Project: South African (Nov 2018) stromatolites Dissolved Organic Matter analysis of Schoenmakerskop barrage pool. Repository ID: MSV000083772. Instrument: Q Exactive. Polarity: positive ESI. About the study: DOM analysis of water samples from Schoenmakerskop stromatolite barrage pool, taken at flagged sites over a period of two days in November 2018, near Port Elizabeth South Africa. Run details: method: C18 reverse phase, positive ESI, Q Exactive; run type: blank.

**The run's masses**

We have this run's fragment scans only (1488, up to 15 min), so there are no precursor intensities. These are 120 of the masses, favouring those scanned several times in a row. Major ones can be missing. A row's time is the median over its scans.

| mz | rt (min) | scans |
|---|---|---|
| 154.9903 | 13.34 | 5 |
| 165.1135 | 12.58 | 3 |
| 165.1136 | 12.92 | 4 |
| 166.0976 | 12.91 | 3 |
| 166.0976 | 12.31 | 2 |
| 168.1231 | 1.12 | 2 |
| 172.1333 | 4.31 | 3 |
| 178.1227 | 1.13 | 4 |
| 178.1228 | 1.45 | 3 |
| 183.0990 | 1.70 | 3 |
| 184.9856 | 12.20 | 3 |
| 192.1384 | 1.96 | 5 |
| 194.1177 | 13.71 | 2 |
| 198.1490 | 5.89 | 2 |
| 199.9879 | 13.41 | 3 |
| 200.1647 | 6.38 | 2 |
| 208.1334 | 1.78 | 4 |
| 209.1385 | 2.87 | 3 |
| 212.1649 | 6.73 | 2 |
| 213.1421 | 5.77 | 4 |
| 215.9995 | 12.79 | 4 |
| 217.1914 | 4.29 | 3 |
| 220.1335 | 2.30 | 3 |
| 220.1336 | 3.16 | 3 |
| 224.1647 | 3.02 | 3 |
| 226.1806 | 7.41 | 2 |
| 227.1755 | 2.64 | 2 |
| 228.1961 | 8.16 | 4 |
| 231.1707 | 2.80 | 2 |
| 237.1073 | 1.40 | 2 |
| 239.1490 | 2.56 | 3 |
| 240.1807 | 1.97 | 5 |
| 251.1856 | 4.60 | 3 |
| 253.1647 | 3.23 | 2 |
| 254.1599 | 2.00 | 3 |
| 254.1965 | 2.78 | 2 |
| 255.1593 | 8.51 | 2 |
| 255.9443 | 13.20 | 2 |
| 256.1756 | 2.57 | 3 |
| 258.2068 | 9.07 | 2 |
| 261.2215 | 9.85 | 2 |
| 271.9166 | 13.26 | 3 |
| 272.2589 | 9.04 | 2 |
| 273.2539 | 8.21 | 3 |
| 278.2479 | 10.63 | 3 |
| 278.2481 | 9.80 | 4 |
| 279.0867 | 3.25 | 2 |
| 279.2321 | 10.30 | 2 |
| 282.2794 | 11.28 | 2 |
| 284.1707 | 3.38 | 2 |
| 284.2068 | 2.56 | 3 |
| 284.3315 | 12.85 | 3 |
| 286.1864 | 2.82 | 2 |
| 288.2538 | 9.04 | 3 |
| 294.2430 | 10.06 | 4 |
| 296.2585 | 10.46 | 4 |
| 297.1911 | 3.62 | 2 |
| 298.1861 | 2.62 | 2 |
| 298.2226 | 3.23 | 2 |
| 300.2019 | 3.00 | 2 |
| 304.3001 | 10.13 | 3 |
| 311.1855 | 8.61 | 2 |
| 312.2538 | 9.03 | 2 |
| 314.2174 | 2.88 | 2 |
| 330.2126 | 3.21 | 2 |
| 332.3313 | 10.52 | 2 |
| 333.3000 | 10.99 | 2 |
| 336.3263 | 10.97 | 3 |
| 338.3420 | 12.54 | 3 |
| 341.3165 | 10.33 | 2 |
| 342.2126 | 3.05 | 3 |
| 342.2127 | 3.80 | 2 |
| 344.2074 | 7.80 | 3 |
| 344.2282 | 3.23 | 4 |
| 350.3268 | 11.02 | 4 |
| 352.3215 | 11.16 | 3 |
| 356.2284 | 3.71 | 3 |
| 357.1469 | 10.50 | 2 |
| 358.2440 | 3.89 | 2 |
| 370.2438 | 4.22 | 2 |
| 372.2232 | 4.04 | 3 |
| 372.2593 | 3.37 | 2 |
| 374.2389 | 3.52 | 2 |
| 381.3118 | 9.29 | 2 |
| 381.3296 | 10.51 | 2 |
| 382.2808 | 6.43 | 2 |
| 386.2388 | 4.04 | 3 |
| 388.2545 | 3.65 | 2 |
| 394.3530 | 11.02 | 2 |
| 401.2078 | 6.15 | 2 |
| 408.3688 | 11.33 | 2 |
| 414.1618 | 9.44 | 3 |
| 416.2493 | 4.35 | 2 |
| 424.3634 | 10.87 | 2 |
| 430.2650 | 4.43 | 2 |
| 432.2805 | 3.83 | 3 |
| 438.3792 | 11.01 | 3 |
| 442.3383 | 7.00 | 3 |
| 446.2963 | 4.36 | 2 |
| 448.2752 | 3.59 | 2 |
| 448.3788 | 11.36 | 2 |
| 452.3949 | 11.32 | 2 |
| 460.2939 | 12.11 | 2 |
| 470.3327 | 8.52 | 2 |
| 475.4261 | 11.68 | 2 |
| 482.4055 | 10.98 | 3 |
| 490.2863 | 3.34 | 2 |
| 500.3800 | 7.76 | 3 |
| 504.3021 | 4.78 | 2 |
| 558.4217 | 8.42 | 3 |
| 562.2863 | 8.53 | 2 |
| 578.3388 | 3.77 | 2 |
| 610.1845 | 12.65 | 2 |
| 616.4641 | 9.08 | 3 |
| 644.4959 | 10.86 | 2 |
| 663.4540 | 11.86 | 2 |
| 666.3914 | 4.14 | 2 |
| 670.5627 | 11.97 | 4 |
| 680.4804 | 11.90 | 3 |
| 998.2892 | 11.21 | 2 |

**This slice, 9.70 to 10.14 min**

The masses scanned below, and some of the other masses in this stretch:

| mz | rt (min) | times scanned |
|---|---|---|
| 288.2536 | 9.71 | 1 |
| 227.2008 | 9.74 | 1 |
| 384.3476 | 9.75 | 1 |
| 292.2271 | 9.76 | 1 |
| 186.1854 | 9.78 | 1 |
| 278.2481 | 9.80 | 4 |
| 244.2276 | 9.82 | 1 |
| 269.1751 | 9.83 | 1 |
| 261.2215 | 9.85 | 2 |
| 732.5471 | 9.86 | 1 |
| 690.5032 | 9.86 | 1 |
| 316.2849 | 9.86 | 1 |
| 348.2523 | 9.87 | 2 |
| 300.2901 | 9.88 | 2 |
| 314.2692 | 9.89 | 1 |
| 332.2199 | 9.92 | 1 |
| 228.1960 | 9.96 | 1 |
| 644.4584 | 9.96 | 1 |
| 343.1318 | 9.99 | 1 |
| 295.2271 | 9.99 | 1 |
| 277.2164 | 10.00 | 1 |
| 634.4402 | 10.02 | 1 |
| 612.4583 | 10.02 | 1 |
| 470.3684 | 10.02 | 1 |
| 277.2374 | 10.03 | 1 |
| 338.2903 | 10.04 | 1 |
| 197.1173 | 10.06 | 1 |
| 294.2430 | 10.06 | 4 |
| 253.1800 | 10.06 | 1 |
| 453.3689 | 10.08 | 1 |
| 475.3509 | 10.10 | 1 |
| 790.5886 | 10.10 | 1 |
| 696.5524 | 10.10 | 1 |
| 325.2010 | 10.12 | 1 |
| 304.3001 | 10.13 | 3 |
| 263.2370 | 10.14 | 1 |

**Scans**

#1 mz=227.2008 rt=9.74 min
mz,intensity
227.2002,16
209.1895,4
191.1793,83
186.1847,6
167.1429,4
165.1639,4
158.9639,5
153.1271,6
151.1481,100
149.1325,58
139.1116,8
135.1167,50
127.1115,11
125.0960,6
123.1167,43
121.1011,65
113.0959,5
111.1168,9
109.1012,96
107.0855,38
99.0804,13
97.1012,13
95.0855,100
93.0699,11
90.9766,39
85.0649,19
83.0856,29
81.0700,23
The ion is C14H27O2+.
Peak formulas, by exact mass: m/z 227.2002 C14H27O2+ precursor; m/z 209.1895 C14H25O+ (H2O lost); m/z 191.1793 C14H23+ (2 H2O lost); m/z 165.1639 C12H21+ (C2H6O2 lost); m/z 153.1271 C10H17O+ (C4H10O lost); m/z 151.1481 C11H19+ (C3H8O2 lost); m/z 149.1325 C11H17+; m/z 139.1116 C9H15O+ (C5H12O lost); m/z 127.1115 C8H15O+ (C6H12O lost); m/z 125.0960 C8H13O+ (C6H14O lost); m/z 123.1167 C9H15+ (C5H12O2 lost); m/z 121.1011 C9H13+; m/z 113.0959 C7H13O+ (C7H14O lost); m/z 111.1168 C8H15+ (C6H12O2 lost); m/z 109.1012 C8H13+ (C6H14O2 lost); m/z 107.0855 C8H11+; m/z 99.0804 C6H11O+ (C8H16O lost); m/z 97.1012 C7H13+ (C7H14O2 lost); m/z 95.0855 C7H11+ (C7H16O2 lost); m/z 93.0699 C7H9+; m/z 85.0649 C5H9O+ (C9H18O lost); m/z 83.0856 C6H11+ (C8H16O2 lost); m/z 81.0700 C6H9+ (C8H18O2 lost)

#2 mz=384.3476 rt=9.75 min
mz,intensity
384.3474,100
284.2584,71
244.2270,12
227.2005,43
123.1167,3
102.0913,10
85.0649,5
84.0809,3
Likely formula C23H45NO3 ([M+H]+, ion C23H46NO3+).
Peak formulas, by exact mass: m/z 384.3474 C23H46NO3+ precursor; m/z 284.2584 C17H34NO2+ (C6H12O lost); m/z 244.2270 C14H30NO2+ (C9H16O lost); m/z 227.2005 C14H27O2+ (C9H19NO lost); m/z 123.1167 C9H15+; m/z 102.0913 C5H12NO+; m/z 85.0649 C5H9O+
Possible structures for C23H45NO3 [M+H]+ (probability): 0.20 CCCCCCCCCCCC(=O)OCCN1C(C)(C)CC(O)CC1(C)C (in silico); 0.80 not listed

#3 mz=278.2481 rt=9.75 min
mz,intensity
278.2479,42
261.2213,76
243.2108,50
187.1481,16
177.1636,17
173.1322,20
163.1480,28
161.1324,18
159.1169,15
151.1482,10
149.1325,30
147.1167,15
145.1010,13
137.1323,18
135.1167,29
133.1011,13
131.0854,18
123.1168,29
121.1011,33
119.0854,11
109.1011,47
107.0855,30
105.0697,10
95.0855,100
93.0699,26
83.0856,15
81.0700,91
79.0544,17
The ion is C18H32NO+.
Peak formulas, by exact mass: m/z 278.2479 C18H32NO+ precursor; m/z 261.2213 C18H29O+ (NH3 lost); m/z 243.2108 C18H27+ (H2O + NH3 lost); m/z 177.1636 C13H21+ (C5H11NO lost); m/z 163.1480 C12H19+ (C6H13NO lost); m/z 161.1324 C12H17+ (C6H15NO lost); m/z 151.1482 C11H19+ (C7H13NO lost); m/z 149.1325 C11H17+ (C7H15NO lost); m/z 147.1167 C11H15+ (C7H17NO lost); m/z 145.1010 C11H13+; m/z 137.1323 C10H17+ (C8H15NO lost); m/z 135.1167 C10H15+ (C8H17NO lost); m/z 133.1011 C10H13+ (C8H19NO lost); m/z 131.0854 C10H11+; m/z 123.1168 C9H15+ (C9H17NO lost); m/z 121.1011 C9H13+ (C9H19NO lost); m/z 119.0854 C9H11+ (C9H21NO lost); m/z 109.1011 C8H13+ (C10H19NO lost); m/z 107.0855 C8H11+ (C10H21NO lost); m/z 105.0697 C8H9+ (C10H23NO lost); m/z 95.0855 C7H11+ (C11H21NO lost); m/z 93.0699 C7H9+ (C11H23NO lost); m/z 83.0856 C6H11+ (C12H21NO lost); m/z 81.0700 C6H9+ (C12H23NO lost); m/z 79.0544 C6H7+ (C12H25NO lost)

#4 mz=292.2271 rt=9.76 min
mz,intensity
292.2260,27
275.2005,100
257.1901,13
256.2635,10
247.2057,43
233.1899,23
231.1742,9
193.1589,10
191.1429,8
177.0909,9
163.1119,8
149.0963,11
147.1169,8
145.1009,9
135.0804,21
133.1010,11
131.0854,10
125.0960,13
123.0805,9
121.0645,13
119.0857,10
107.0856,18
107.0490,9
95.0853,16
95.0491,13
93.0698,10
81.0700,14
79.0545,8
The ion is C18H30NO2+.
Peak formulas, by exact mass: m/z 292.2260 C18H30NO2+ precursor; m/z 275.2005 C18H27O2+ (NH3 lost); m/z 257.1901 C18H25O+ (H2O + NH3 lost); m/z 247.2057 C17H27O+ (CH3NO lost); m/z 233.1899 C16H25O+ (C2H5NO lost); m/z 231.1742 C16H23O+ (C2H7NO lost); m/z 193.1589 C13H21O+ (C5H9NO lost); m/z 191.1429 C13H19O+ (C5H11NO lost); m/z 177.0909 C11H13O2+ (C7H17N lost); m/z 163.1119 C11H15O+ (C7H15NO lost); m/z 149.0963 C10H13O+ (C8H17NO lost); m/z 147.1169 C11H15+ (C7H15NO2 lost); m/z 145.1009 C11H13+ (C7H17NO2 lost); m/z 135.0804 C9H11O+ (C9H19NO lost); m/z 133.1010 C10H13+ (C8H17NO2 lost); m/z 131.0854 C10H11+ (C8H19NO2 lost); m/z 125.0960 C8H13O+ (C10H17NO lost); m/z 123.0805 C8H11O+ (C10H19NO lost); m/z 121.0645 C8H9O+ (C10H21NO lost); m/z 119.0857 C9H11+ (C9H19NO2 lost); m/z 107.0856 C8H11+ (C10H19NO2 lost); m/z 107.0490 C7H7O+ (C11H23NO lost); m/z 95.0853 C7H11+ (C11H19NO2 lost); m/z 95.0491 C6H7O+ (C12H23NO lost); m/z 93.0698 C7H9+ (C11H21NO2 lost); m/z 81.0700 C6H9+; m/z 79.0545 C6H7+

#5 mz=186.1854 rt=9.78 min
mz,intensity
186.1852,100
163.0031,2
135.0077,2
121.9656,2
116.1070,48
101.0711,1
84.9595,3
Likely formula C11H23NO ([M+H]+, ion C11H24NO+).
Peak formulas, by exact mass: m/z 186.1852 C11H24NO+ precursor; m/z 116.1070 C6H14NO+ (C5H10 lost)
Possible structures for C11H23NO [M+H]+ (probability): 0.20 CCC(C)CNC(=O)C(C)C(C)C (in silico); 0.05 3-methyl-N-(2-methylbutyl)pentanamide, CCC(C)CNC(=O)CC(C)CC; 0.05 N-[(2S)-2-methylbutyl]hexanamide, CCCCCC(=O)NCC(C)CC; 0.03 N-pentylhexanamide, CCCCCNC(=O)CCCCC; 0.67 not listed

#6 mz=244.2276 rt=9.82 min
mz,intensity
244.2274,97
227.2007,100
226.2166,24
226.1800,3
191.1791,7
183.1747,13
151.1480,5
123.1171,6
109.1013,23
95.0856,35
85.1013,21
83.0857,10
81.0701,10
[M+H]+ of C14H29NO2; a weak lead is N-lauroylethanolamine, CCCCCCCCCCCC(=O)NCCO or something close to it.
Peak formulas, by exact mass: m/z 244.2274 C14H30NO2+ precursor; m/z 227.2007 C14H27O2+ (NH3 lost); m/z 226.2166 C14H28NO+ (H2O lost); m/z 191.1791 C14H23+ (2 H2O + NH3 lost); m/z 183.1747 C12H23O+ (C2H7NO lost); m/z 151.1480 C11H19+; m/z 123.1171 C9H15+; m/z 109.1013 C8H13+; m/z 95.0856 C7H11+; m/z 85.1013 C6H13+ (C8H17NO2 lost); m/z 83.0857 C6H11+ (C8H19NO2 lost); m/z 81.0701 C6H9+

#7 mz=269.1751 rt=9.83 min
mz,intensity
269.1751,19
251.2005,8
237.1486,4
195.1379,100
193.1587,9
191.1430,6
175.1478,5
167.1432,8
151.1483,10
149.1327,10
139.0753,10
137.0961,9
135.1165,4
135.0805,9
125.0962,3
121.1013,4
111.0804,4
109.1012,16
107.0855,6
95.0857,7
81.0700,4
Likely formula C15H24O4 ([M+H]+, ion C15H25O4+).
Peak formulas, by exact mass: m/z 269.1751 C15H25O4+ precursor; m/z 237.1486 C14H21O3+ (CH4O lost); m/z 195.1379 C12H19O2+ (C3H6O2 lost); m/z 193.1587 C13H21O+ (C2H4O3 lost); m/z 191.1430 C13H19O+ (C2H6O3 lost); m/z 175.1478 C13H19+ (C2H6O4 lost); m/z 167.1432 C11H19O+ (C4H6O3 lost); m/z 151.1483 C11H19+ (C4H6O4 lost); m/z 149.1327 C11H17+ (C4H8O4 lost); m/z 139.0753 C8H11O2+ (C7H14O2 lost); m/z 137.0961 C9H13O+ (C6H12O3 lost); m/z 135.0805 C9H11O+ (C6H14O3 lost); m/z 109.1012 C8H13+ (C7H12O4 lost); m/z 107.0855 C8H11+ (C7H14O4 lost); m/z 95.0857 C7H11+ (C8H14O4 lost); m/z 81.0700 C6H9+ (C9H16O4 lost)

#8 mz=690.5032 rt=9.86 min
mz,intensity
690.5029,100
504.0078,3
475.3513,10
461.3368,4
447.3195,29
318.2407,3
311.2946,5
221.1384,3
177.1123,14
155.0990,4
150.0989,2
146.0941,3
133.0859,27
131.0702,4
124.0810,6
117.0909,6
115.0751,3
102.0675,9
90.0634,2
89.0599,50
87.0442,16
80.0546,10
Tentative composition C33H72NO13+. The call may need more than this one scan.
Peak formulas, by exact mass: m/z 690.5029 C33H72NO13+ precursor; m/z 311.2946 C20H39O2+; m/z 221.1384 C10H21O5+; m/z 177.1123 C8H17O4+; m/z 133.0859 C6H13O3+; m/z 131.0702 C6H11O3+; m/z 117.0909 C6H13O2+; m/z 115.0751 C6H11O2+; m/z 89.0599 C4H9O2+; m/z 87.0442 C4H7O2+
Possible structures for C33H68O13 [M+NH4]+ (probability): 0.30 CCCCCCCCCOCCOCCOCCOCCOCCOCCOCCOCCOCCOCCOCCOCCO; 0.70 not listed

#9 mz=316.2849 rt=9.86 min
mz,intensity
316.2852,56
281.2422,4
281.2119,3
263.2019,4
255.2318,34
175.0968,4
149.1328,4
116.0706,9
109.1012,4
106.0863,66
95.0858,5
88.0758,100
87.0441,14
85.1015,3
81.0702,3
Likely formula C18H37NO3 ([M+H]+, ion C18H38NO3+).
Peak formulas, by exact mass: m/z 316.2852 C18H38NO3+ precursor; m/z 255.2318 C16H31O2+ (C2H7NO lost); m/z 116.0706 C5H10NO2+; m/z 109.1012 C8H13+; m/z 106.0863 C4H12NO2+; m/z 95.0858 C7H11+; m/z 88.0758 C4H10NO+; m/z 87.0441 C4H7O2+

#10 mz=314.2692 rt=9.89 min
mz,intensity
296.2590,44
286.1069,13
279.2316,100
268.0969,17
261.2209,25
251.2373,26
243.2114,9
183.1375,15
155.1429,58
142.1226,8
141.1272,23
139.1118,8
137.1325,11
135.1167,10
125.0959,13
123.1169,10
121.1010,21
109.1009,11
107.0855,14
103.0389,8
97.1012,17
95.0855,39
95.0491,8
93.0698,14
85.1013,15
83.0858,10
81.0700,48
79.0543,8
The ion is C18H36NO3+.
Peak formulas, by exact mass: m/z 296.2590 C18H34NO2+ (H2O lost); m/z 279.2316 C18H31O2+ (H2O + NH3 lost); m/z 261.2209 C18H29O+ (2 H2O + NH3 lost); m/z 251.2373 C17H31O+ (CH5NO2 lost); m/z 243.2114 C18H27+; m/z 183.1375 C11H19O2+ (C7H17NO lost); m/z 155.1429 C10H19O+ (C8H17NO2 lost); m/z 141.1272 C9H17O+ (C9H19NO2 lost); m/z 139.1118 C9H15O+ (C9H21NO2 lost); m/z 137.1325 C10H17+ (C8H19NO3 lost); m/z 135.1167 C10H15+; m/z 125.0959 C8H13O+ (C10H23NO2 lost); m/z 123.1169 C9H15+ (C9H21NO3 lost); m/z 121.1010 C9H13+; m/z 109.1009 C8H13+; m/z 107.0855 C8H11+; m/z 103.0389 C4H7O3+; m/z 97.1012 C7H13+; m/z 95.0855 C7H11+; m/z 95.0491 C6H7O+; m/z 93.0698 C7H9+; m/z 85.1013 C6H13+; m/z 83.0858 C6H11+; m/z 81.0700 C6H9+; m/z 79.0543 C6H7+

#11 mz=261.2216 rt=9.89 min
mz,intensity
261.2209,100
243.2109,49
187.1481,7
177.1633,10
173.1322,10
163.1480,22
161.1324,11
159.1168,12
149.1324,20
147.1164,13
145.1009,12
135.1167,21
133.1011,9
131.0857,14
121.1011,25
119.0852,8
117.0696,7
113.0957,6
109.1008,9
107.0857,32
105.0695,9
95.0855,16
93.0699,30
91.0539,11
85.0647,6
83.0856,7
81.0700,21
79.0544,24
The ion is C18H29O+.
Peak formulas, by exact mass: m/z 261.2209 C18H29O+ precursor; m/z 243.2109 C18H27+ (H2O lost); m/z 187.1481 C14H19+ (C4H10O lost); m/z 177.1633 C13H21+ (C5H8O lost); m/z 173.1322 C13H17+ (C5H12O lost); m/z 163.1480 C12H19+ (C6H10O lost); m/z 161.1324 C12H17+ (C6H12O lost); m/z 159.1168 C12H15+ (C6H14O lost); m/z 149.1324 C11H17+ (C7H12O lost); m/z 147.1164 C11H15+ (C7H14O lost); m/z 145.1009 C11H13+ (C7H16O lost); m/z 135.1167 C10H15+ (C8H14O lost); m/z 133.1011 C10H13+ (C8H16O lost); m/z 131.0857 C10H11+ (C8H18O lost); m/z 121.1011 C9H13+ (C9H16O lost); m/z 119.0852 C9H11+ (C9H18O lost); m/z 117.0696 C9H9+ (C9H20O lost); m/z 113.0957 C7H13O+ (C11H16 lost); m/z 109.1008 C8H13+ (C10H16O lost); m/z 107.0857 C8H11+ (C10H18O lost); m/z 105.0695 C8H9+ (C10H20O lost); m/z 95.0855 C7H11+ (C11H18O lost); m/z 93.0699 C7H9+ (C11H20O lost); m/z 91.0539 C7H7+ (C11H22O lost); m/z 85.0647 C5H9O+ (C13H20 lost); m/z 83.0856 C6H11+ (C12H18O lost); m/z 81.0700 C6H9+ (C12H20O lost); m/z 79.0544 C6H7+ (C12H22O lost)

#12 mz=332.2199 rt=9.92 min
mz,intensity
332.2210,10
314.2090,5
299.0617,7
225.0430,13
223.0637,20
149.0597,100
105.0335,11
Likely metal adduct ion.

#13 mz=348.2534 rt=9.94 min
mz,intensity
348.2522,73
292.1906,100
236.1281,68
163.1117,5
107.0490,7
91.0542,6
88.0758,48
The ion is C21H34NO3+.
Peak formulas, by exact mass: m/z 348.2522 C21H34NO3+ precursor; m/z 292.1906 C17H26NO3+ (C4H8 lost); m/z 236.1281 C13H18NO3+ (C8H16 lost); m/z 163.1117 C11H15O+ (C10H19NO2 lost); m/z 107.0490 C7H7O+; m/z 91.0542 C7H7+; m/z 88.0758 C4H10NO+

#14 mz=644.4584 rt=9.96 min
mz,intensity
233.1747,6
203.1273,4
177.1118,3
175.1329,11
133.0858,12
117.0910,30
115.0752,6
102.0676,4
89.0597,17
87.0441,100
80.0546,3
Likely formula C31H62O12 ([M+NH4]+, ion C31H66NO12+).
Peak formulas, by exact mass: m/z 233.1747 C12H25O4+; m/z 203.1273 C10H19O4+; m/z 175.1329 C9H19O3+; m/z 133.0858 C6H13O3+; m/z 117.0910 C6H13O2+; m/z 115.0752 C6H11O2+; m/z 89.0597 C4H9O2+; m/z 87.0441 C4H7O2+

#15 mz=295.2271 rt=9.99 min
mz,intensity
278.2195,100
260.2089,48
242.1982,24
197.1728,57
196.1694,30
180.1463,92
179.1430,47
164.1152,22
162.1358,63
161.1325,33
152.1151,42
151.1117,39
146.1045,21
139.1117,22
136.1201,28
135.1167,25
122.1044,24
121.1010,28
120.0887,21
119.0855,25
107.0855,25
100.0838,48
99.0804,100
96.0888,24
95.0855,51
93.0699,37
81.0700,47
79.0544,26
Tentatively the lipid FA 18:3;O (C18H30O3, [M+H]+). Much of the strong signal is not assigned to this ion.

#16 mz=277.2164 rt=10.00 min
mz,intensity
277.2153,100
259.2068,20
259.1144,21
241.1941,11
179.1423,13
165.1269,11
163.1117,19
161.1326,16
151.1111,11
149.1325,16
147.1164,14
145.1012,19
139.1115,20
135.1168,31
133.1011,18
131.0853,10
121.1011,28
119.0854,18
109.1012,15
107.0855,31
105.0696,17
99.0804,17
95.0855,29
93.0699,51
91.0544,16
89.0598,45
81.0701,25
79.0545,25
Appears at about the same time as scan 15, and together they fit one molecule, C18H30O3, as [M+H]+ there and [M+H-H2O]+ here. That would make the ion C18H29O2+.
Peak formulas, by exact mass: m/z 277.2153 C18H29O2+ precursor; m/z 179.1423 C12H19O+ (C6H10O lost); m/z 165.1269 C11H17O+ (C7H12O lost); m/z 163.1117 C11H15O+ (C7H14O lost); m/z 161.1326 C12H17+ (C6H12O2 lost); m/z 151.1111 C10H15O+ (C8H14O lost); m/z 149.1325 C11H17+ (C7H12O2 lost); m/z 147.1164 C11H15+ (C7H14O2 lost); m/z 145.1012 C11H13+ (C7H16O2 lost); m/z 139.1115 C9H15O+ (C9H14O lost); m/z 135.1168 C10H15+ (C8H14O2 lost); m/z 133.1011 C10H13+ (C8H16O2 lost); m/z 131.0853 C10H11+ (C8H18O2 lost); m/z 121.1011 C9H13+ (C9H16O2 lost); m/z 119.0854 C9H11+ (C9H18O2 lost); m/z 109.1012 C8H13+ (C10H16O2 lost); m/z 107.0855 C8H11+ (C10H18O2 lost); m/z 105.0696 C8H9+ (C10H20O2 lost); m/z 99.0804 C6H11O+ (C12H18O lost); m/z 95.0855 C7H11+ (C11H18O2 lost); m/z 93.0699 C7H9+ (C11H20O2 lost); m/z 91.0544 C7H7+ (C11H22O2 lost); m/z 81.0701 C6H9+ (C12H20O2 lost); m/z 79.0545 C6H7+ (C12H22O2 lost)

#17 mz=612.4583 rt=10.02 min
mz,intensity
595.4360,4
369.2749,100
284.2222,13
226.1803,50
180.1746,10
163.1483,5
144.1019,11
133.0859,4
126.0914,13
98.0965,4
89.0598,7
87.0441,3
Tentative composition C33H62N3O7+.
Peak formulas, by exact mass: m/z 369.2749 C20H37N2O4+; m/z 284.2222 C16H30NO3+; m/z 226.1803 C13H24NO2+; m/z 180.1746 C12H22N+; m/z 163.1483 C12H19+; m/z 144.1019 C7H14NO2+; m/z 126.0914 C7H12NO+; m/z 98.0965 C6H12N+

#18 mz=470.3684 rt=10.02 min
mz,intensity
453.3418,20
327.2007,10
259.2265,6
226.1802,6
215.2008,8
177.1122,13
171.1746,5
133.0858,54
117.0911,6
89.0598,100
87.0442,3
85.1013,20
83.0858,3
Tentatively CCCCCCCCCOCCOCCOCCOCCOCCOCCOCCO (C23H48O8, [M+NH4]+).
Peak formulas, by exact mass: m/z 453.3418 C23H49O8+ (NH3 lost); m/z 327.2007 C14H31O8+ (C9H21N lost); m/z 226.1802 C13H24NO2+; m/z 215.2008 C13H27O2+; m/z 177.1122 C8H17O4+; m/z 171.1746 C11H23O+; m/z 133.0858 C6H13O3+; m/z 117.0911 C6H13O2+; m/z 89.0598 C4H9O2+; m/z 85.1013 C6H13+
Possible structures for C23H48O8 [M+NH4]+ (probability): 0.62 CCCCCCCCCOCCOCCOCCOCCOCCOCCOCCO; 0.38 not listed

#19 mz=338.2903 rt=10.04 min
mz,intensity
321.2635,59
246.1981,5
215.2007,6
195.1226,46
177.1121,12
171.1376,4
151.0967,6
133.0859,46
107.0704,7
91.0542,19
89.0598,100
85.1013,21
Likely formula C17H36O5 ([M+NH4]+, ion C17H40NO5+).
Peak formulas, by exact mass: m/z 321.2635 C17H37O5+ (NH3 lost); m/z 195.1226 C8H19O5+ (C9H21N lost); m/z 151.0967 C6H15O4+ (C11H25NO lost); m/z 107.0704 C4H11O3+; m/z 91.0542 C7H7+; m/z 85.1013 C6H13+
Possible structures for C17H36O5 [M+NH4]+ (probability): 0.34 2-[2-[2-(2-nonoxyethoxy)ethoxy]ethoxy]ethanol, CCCCCCCCCOCCOCCOCCOCCO; 0.06 2-[2-[2-[2-(7-methyloctoxy)ethoxy]ethoxy]ethoxy]ethanol, CC(C)CCCCCCOCCOCCOCCOCCO; 0.60 not listed

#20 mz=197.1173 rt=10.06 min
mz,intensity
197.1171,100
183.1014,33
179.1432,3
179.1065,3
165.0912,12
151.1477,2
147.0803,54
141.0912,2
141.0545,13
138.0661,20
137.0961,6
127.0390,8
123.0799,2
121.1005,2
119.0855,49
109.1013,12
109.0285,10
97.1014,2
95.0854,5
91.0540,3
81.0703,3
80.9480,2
The ion is C11H17O3+.
Peak formulas, by exact mass: m/z 197.1171 C11H17O3+ precursor; m/z 183.1014 C10H15O3+ (CH2 lost); m/z 179.1065 C11H15O2+ (H2O lost); m/z 165.0912 C10H13O2+ (CH4O lost); m/z 147.0803 C10H11O+; m/z 141.0545 C7H9O3+ (C4H8 lost); m/z 137.0961 C9H13O+ (C2H4O2 lost); m/z 127.0390 C6H7O3+ (C5H10 lost); m/z 119.0855 C9H11+ (C2H6O3 lost); m/z 109.1013 C8H13+ (C3H4O3 lost); m/z 109.0285 C6H5O2+ (C5H12O lost); m/z 95.0854 C7H11+ (C4H6O3 lost); m/z 91.0540 C7H7+ (C4H10O3 lost); m/z 81.0703 C6H9+ (C5H8O3 lost)

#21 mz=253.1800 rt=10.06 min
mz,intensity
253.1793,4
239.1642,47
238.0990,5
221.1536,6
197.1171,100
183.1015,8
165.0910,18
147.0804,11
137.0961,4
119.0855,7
Likely formula C15H24O3 ([M+H]+, ion C15H25O3+).
Peak formulas, by exact mass: m/z 253.1793 C15H25O3+ precursor; m/z 239.1642 C14H23O3+ (CH2 lost); m/z 221.1536 C14H21O2+ (CH4O lost); m/z 197.1171 C11H17O3+ (C4H8 lost); m/z 183.1015 C10H15O3+ (C5H10 lost); m/z 165.0910 C10H13O2+ (C5H12O lost); m/z 137.0961 C9H13O+ (C6H12O2 lost); m/z 119.0855 C9H11+ (C6H14O3 lost)

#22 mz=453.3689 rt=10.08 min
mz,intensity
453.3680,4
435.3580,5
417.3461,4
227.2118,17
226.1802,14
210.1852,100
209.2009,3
Tentative composition C26H49N2O4+.
Peak formulas, by exact mass: m/z 453.3680 C26H49N2O4+ precursor; m/z 435.3580 C26H47N2O3+ (H2O lost); m/z 227.2118 C13H27N2O+; m/z 226.1802 C13H24NO2+; m/z 210.1852 C13H24NO+

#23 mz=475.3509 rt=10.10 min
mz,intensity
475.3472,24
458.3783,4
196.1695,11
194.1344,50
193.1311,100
Tentative composition C26H48N2NaO4+. Another ion of the same compound would help confirm this.
Peak formulas, by exact mass: m/z 475.3472 C26H48N2NaO4+ precursor; m/z 196.1695 C12H22NO+; m/z 193.1311 C9H18N2NaO+

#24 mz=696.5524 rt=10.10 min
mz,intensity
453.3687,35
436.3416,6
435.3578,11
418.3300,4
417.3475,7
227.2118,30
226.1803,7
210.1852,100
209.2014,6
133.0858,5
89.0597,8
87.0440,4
Small ions: 133.0858 C6H13O3+, 89.0597 C4H9O2+. Tentative formulas, best first: C39H74N3O7+, score 0.15.

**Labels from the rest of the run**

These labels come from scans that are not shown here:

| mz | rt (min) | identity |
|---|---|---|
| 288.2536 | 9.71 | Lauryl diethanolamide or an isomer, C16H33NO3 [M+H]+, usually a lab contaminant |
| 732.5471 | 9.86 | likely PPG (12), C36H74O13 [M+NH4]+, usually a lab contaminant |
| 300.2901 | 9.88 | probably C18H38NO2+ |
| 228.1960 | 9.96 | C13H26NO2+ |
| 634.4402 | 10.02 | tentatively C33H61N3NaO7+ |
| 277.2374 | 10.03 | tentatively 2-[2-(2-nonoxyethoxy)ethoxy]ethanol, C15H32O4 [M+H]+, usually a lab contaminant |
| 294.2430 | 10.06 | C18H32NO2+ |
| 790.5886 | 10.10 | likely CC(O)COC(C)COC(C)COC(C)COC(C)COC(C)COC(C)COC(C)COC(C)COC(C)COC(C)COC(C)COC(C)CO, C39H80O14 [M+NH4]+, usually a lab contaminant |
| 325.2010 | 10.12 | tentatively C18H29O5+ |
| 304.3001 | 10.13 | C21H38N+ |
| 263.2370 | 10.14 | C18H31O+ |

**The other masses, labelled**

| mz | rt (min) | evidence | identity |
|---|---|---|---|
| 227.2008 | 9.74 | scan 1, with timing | probably [M+H-NH3]+ of the molecule that gives 244.2276 (tentatively N-lauroylethanolamine or an isomer) |
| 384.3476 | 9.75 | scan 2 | probably C23H45NO3 [M+H]+ |
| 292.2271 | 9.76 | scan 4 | C18H30NO2+ |
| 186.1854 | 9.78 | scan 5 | probably C11H23NO [M+H]+ |
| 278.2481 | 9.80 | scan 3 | C18H32NO+ |
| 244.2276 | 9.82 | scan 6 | tentatively N-lauroylethanolamine or an isomer, C14H29NO2 [M+H]+ |
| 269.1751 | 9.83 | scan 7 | probably C15H24O4 [M+H]+ |
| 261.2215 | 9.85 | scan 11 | C18H29O+ |
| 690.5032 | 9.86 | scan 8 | tentatively C33H72NO13+ |
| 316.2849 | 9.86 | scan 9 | probably C18H37NO3 [M+H]+ |
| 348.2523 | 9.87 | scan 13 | C21H34NO3+ |
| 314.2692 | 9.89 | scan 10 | C18H36NO3+ |
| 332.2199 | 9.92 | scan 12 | probably a metal adduct ion |
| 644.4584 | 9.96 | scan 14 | probably C31H62O12 [M+NH4]+ |
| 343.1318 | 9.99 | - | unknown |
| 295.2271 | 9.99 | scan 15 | tentatively FA 18:3;O, C18H30O3 [M+H]+ (the spectrum may be mixed) |
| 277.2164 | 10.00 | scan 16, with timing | probably [M+H-H2O]+ of the molecule that gives 295.2271 (tentatively FA 18:3;O) |
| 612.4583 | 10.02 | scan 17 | tentatively C33H62N3O7+ |
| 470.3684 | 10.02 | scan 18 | tentatively CCCCCCCCCOCCOCCOCCOCCOCCOCCOCCO, C23H48O8 [M+NH4]+, usually a lab contaminant |
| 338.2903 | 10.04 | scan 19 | probably C17H36O5 [M+NH4]+ |
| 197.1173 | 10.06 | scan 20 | C11H17O3+ |
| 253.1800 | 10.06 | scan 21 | probably C15H24O3 [M+H]+ |
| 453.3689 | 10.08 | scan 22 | tentatively C26H49N2O4+ |
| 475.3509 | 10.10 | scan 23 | tentatively C26H48N2NaO4+ |
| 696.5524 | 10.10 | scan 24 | unknown |

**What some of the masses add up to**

- At 9.82 min, 2 masses probably come from one molecule, tentatively N-lauroylethanolamine or an isomer (C14H29NO2): 244.2276 [M+H]+ and 227.2008 [M+H-NH3]+.
- At 9.99 min, 2 masses probably come from one molecule, tentatively FA 18:3;O (C18H30O3): 295.2271 [M+H]+ and 277.2164 [M+H-H2O]+.